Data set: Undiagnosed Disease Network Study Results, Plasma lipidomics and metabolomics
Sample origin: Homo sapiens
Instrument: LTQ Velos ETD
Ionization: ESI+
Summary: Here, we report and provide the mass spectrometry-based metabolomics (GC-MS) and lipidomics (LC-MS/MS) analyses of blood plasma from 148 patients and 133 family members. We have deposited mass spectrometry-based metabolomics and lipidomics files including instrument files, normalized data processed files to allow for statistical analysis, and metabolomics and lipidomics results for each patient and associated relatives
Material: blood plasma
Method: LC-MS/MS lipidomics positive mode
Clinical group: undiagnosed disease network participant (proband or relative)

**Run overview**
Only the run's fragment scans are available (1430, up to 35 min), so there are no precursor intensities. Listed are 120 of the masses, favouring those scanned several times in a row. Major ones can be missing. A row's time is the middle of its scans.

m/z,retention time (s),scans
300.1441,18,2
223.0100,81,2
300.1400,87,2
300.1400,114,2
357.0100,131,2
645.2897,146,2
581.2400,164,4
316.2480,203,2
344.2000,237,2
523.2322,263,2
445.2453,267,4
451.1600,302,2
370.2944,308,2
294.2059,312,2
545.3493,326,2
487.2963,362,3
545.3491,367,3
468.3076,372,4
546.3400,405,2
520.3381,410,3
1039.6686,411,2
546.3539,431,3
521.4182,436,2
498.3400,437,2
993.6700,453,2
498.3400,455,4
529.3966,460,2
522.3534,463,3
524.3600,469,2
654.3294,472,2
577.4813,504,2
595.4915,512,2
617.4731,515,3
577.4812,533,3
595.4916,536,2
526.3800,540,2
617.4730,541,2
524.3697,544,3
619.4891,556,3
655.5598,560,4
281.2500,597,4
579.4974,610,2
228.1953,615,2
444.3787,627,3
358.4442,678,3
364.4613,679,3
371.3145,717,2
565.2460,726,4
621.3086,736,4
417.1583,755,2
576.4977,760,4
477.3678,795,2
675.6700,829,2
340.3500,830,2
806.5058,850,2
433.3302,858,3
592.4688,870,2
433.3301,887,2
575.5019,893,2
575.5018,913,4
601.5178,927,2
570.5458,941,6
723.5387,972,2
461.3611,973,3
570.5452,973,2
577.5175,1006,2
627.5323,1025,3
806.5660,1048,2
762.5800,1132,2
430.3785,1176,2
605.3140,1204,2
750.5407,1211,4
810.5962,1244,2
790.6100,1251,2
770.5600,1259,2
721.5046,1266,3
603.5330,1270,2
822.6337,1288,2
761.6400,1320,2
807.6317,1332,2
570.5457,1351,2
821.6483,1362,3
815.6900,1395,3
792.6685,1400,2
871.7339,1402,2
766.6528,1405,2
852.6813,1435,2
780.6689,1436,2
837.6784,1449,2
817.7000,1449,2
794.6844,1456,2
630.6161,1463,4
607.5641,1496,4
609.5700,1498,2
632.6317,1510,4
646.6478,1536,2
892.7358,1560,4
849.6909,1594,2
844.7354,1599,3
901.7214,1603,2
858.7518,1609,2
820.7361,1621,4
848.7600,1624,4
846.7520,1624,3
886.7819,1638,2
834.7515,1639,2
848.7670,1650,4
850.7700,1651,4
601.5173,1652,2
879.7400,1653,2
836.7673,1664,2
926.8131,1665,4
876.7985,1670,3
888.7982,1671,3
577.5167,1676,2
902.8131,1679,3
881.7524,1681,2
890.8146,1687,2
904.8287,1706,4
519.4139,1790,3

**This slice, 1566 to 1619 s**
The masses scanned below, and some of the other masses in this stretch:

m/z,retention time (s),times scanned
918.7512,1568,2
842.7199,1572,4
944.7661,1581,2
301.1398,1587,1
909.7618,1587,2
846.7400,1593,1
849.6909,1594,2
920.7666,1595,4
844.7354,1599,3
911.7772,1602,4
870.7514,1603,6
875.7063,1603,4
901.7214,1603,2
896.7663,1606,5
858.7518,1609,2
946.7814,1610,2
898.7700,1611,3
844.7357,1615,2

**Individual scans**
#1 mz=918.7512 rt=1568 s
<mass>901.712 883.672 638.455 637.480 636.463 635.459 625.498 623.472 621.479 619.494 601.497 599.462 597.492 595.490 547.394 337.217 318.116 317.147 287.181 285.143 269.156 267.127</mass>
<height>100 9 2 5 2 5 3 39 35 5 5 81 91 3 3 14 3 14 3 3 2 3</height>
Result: The ion is C59H100NO6+.

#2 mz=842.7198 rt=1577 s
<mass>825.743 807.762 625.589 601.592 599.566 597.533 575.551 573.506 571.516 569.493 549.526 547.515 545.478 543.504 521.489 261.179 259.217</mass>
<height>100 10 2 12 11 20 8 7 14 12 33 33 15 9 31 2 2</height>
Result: Tentative composition C53H96NO6+.

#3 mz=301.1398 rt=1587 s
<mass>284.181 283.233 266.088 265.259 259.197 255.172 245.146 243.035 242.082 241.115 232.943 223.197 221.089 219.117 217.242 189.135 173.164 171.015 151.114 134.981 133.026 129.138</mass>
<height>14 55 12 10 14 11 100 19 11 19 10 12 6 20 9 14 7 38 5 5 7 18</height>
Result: Tentative composition C16H22NaO4+. This scan alone may not settle the call.

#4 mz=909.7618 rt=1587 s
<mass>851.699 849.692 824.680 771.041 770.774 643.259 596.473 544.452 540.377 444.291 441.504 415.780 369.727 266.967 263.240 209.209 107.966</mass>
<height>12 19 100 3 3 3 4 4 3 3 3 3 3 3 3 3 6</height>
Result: Tentative composition C57H101N2O6+. This ion alone may not settle the call.

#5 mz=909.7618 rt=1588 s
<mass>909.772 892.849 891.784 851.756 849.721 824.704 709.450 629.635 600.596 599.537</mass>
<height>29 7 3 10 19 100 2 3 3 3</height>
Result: Tentative composition C57H101N2O6+. This ion alone may not settle the call.

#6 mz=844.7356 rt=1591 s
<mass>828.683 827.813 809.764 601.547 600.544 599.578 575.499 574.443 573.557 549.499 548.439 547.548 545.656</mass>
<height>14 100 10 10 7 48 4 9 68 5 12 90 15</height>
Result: The ion is C53H98NO6+. This scan alone may not settle the call.

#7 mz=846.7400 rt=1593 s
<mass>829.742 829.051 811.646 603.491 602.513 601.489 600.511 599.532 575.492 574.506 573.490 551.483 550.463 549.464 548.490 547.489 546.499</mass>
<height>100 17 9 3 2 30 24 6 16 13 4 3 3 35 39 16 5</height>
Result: Tentative composition C53H98NO6+. The selected precursor is its M+2 isotope peak.

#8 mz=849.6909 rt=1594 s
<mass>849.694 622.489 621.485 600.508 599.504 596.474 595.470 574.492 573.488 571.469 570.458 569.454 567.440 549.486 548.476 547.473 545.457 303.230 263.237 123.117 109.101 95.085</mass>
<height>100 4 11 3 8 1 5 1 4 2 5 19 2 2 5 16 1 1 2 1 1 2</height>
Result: Tentative composition C53H94NaO6+.
Assigned peaks:
  849.694: precursor
  621.485: C39H66NaO4+
  599.504: C39H67O4+
  547.473: C35H63O4+
  303.230: C18H32NaO2+
  263.237: C18H31O+
  123.117: C9H15+
  109.101: C8H13+
  95.085: C7H11+

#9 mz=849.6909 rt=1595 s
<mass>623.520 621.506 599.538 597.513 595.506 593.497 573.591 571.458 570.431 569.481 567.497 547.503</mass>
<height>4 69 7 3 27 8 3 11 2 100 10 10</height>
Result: The ion is C53H94NaO6+. This scan alone may not settle the call.

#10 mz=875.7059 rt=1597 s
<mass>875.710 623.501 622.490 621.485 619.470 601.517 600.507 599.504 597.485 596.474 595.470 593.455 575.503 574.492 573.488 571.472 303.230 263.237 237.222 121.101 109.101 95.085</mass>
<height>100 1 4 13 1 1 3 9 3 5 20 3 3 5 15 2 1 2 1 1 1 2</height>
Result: Tentative composition C55H96NaO6+.
Assigned peaks:
  875.710: precursor
  619.470: C39H64NaO4+
  599.504: C39H67O4+
  303.230: C18H32NaO2+
  263.237: C18H31O+
  237.222: C16H29O+
  121.101: C9H13+
  109.101: C8H13+
  95.085: C7H11+

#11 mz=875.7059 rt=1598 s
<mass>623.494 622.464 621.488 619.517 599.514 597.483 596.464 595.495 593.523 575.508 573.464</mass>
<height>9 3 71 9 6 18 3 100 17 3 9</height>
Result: Tentative composition C55H96NaO6+. This scan alone may not settle the call.
Assigned peaks:
  599.514: C41H68NaO+
  597.483: C37H66NaO4+
  595.495: C36H67O6+
  573.464: C38H62NaO2+

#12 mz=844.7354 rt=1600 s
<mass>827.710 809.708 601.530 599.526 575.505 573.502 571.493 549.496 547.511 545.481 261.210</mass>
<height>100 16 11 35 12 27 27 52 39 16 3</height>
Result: Likely formula C53H94O6 ([M+NH4]+, ion C53H98NO6+).
Assigned peaks:
  827.710: C53H95O6+ loss of NH3
  599.526: C36H71O6+
  575.505: C37H67O4+
  571.493: C34H67O6+
  545.481: C35H63NO3+•

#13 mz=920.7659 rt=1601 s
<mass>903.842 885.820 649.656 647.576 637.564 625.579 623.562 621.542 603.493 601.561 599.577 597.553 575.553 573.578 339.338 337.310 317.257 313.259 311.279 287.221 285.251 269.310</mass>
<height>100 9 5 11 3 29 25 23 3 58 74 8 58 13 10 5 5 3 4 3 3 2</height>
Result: Tentative composition C59H102NO6+.
Assigned peaks:
  647.576: C45H75O2+
  623.562: C39H75O5+
  621.542: C39H73O5+
  599.577: C41H75O2+
  575.553: C42H71+
  337.310: C22H41O2+

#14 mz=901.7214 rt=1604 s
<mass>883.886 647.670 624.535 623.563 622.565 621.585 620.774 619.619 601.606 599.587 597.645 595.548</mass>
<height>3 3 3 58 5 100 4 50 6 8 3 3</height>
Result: The ion is C57H98NaO6+. This scan alone may not settle the call.
Assigned peaks:
  623.563: C39H75O5+
  619.619: C45H79+

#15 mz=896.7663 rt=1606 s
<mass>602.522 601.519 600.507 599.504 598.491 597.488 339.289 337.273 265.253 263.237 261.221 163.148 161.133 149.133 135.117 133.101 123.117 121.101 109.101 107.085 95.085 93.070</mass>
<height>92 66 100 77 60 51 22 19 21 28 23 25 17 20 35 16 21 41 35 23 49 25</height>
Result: Lipid: TG 54:6 (C57H98O6, [M+NH4]+). Sum composition; the individual chains are not resolved.
Assigned peaks:
  601.519: C39H69O4+
  599.504: C39H67O4+
  597.488: C39H65O4+
  339.289: C21H39O3+
  337.273: C21H37O3+
  265.253: C18H33O+
  263.237: C18H31O+
  261.221: C18H29O+
  163.148: C12H19+
  161.133: C12H17+
  149.133: C11H17+
  135.117: C10H15+
  133.101: C10H13+
  123.117: C9H15+
  121.101: C9H13+
  109.101: C8H13+
  107.085: C8H11+
  95.085: C7H11+
  93.070: C7H9+

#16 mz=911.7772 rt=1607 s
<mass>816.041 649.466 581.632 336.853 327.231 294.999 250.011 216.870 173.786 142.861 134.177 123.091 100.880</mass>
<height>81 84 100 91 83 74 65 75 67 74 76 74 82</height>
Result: Tentative composition C57H103N2O6+. This ion alone may not settle the call.

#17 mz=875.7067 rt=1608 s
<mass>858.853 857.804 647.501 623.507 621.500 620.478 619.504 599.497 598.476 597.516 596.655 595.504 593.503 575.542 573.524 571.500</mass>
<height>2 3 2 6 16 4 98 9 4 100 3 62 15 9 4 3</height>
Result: The ion is C55H96NaO6+. This ion alone may not settle the call.
Assigned peaks:
  623.507: C41H67O4+
  619.504: C40H68NaO3+
  595.504: C38H68NaO3+
  575.542: C38H71O3+

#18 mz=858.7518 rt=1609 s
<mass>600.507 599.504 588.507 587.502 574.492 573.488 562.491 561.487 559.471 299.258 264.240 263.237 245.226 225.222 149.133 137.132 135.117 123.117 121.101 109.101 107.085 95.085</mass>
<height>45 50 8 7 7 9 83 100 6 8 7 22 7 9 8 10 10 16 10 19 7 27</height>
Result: Lipid: TG 51:4 (C54H96O6, [M+NH4]+).
Assigned peaks:
  599.504: C39H67O4+
  587.502: C38H67O4+
  573.488: C37H65O4+
  561.487: C36H65O4+
  559.471: C36H63O4+
  299.258: C18H35O3+
  263.237: C18H31O+
  245.226: C18H29+
  225.222: C15H29O+
  149.133: C11H17+
  137.132: C10H17+
  135.117: C10H15+
  123.117: C9H15+
  121.101: C9H13+
  109.101: C8H13+
  107.085: C8H11+
  95.085: C7H11+

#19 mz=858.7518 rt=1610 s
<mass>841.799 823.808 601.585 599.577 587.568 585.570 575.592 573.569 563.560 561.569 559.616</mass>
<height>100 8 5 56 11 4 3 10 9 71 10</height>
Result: Tentative composition C54H100NO6+. This scan alone may not settle the call.

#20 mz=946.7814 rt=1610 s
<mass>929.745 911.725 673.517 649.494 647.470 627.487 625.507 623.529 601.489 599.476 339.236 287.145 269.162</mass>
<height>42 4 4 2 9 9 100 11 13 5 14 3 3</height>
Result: The ion is C61H104NO6+.
Assigned peaks:
  647.470: C42H63O5+
  625.507: C40H67NO4+•
  623.529: C41H69NO3+•

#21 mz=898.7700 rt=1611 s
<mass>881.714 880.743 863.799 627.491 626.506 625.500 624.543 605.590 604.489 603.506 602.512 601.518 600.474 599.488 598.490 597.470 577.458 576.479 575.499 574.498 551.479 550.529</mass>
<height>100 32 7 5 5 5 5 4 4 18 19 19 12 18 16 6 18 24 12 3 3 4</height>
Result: Tentative composition C57H102NO6+. The selected precursor is its M+2 isotope peak.

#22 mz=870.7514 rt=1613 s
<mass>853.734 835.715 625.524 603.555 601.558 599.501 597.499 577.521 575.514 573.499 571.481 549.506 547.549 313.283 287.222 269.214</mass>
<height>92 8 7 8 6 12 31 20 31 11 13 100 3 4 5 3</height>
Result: The ion is C55H100NO6+.
Assigned peaks:
  835.715: C55H95O5+ loss of H2O + NH3
  603.555: C36H75O6+
  601.558: C40H73O3+
  599.501: C39H67O4+
  577.521: C37H69O4+
  549.506: C39H65O+
  287.222: C16H31O4+

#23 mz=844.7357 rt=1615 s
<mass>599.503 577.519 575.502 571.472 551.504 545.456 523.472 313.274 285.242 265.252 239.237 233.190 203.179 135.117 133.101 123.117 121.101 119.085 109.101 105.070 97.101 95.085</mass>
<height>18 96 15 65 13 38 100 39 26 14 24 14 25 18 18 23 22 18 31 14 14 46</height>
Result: Lipid: TG 50:4 (C53H94O6, [M+NH4]+).
Assigned peaks:
  599.503: C39H67O4+
  577.519: C37H69O4+
  575.502: C37H67O4+
  571.472: C37H63O4+
  551.504: C35H67O4+
  545.456: C35H61O4+
  523.472: C33H63O4+
  313.274: C19H37O3+
  285.242: C17H33O3+
  265.252: C18H33O+
  239.237: C16H31O+
  233.190: C16H25O+
  203.179: C15H23+
  135.117: C10H15+
  133.101: C10H13+
  123.117: C9H15+
  121.101: C9H13+
  119.085: C9H11+
  109.101: C8H13+
  105.070: C8H9+
  97.101: C7H13+
  95.085: C7H11+

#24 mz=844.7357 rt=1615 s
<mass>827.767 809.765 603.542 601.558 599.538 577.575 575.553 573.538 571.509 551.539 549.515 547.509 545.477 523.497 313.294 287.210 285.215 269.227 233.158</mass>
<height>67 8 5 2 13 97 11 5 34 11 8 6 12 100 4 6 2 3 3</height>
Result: Tentative composition C53H98NO6+.

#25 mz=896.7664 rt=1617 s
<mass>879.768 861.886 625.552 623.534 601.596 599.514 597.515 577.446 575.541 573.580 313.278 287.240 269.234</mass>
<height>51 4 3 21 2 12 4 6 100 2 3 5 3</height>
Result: The ion is C57H102NO6+.
Assigned peaks:
  879.768: C57H101NO5+•
  577.446: C35H61O6+
  575.541: C38H71O3+

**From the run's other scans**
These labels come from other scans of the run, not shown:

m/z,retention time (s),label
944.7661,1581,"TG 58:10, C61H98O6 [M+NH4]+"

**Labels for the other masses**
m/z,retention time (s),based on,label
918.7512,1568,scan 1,probably C59H100NO6+
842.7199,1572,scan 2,tentatively C53H96NO6+
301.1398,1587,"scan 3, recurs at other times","tentatively C16H22NaO4+ (perhaps background, or a peak's tail)"
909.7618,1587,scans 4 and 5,tentatively C57H101N2O6+
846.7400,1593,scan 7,perhaps an isotope peak of C53H98NO6+
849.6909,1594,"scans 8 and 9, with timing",probably [M+Na]+ of the molecule that gives 844.7354 (C53H94O6)
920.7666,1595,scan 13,tentatively C59H102NO6+
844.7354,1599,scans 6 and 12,probably C53H94O6 [M+NH4]+
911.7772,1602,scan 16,tentatively C57H103N2O6+
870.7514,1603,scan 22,C55H100NO6+
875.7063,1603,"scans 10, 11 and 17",tentatively C55H96NaO6+
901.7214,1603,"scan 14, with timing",probably [M+Na]+ of the molecule that gives 896.7663 (TG 54:6)
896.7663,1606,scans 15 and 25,"TG 54:6, C57H98O6 [M+NH4]+"
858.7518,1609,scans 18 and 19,"TG 51:4, C54H96O6 [M+NH4]+"
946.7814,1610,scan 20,C61H104NO6+
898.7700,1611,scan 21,perhaps an isotope peak of C57H102NO6+
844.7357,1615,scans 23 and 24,"TG 50:4, C53H94O6 [M+NH4]+"

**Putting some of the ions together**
- At 1599 s, 2 masses probably come from one molecule, C53H94O6: 844.7354 [M+NH4]+ and 849.6909 [M+Na]+.
- At 1606 s, 2 masses probably come from one molecule, TG 54:6 (C57H98O6): 896.7663 [M+NH4]+ and 901.7214 [M+Na]+.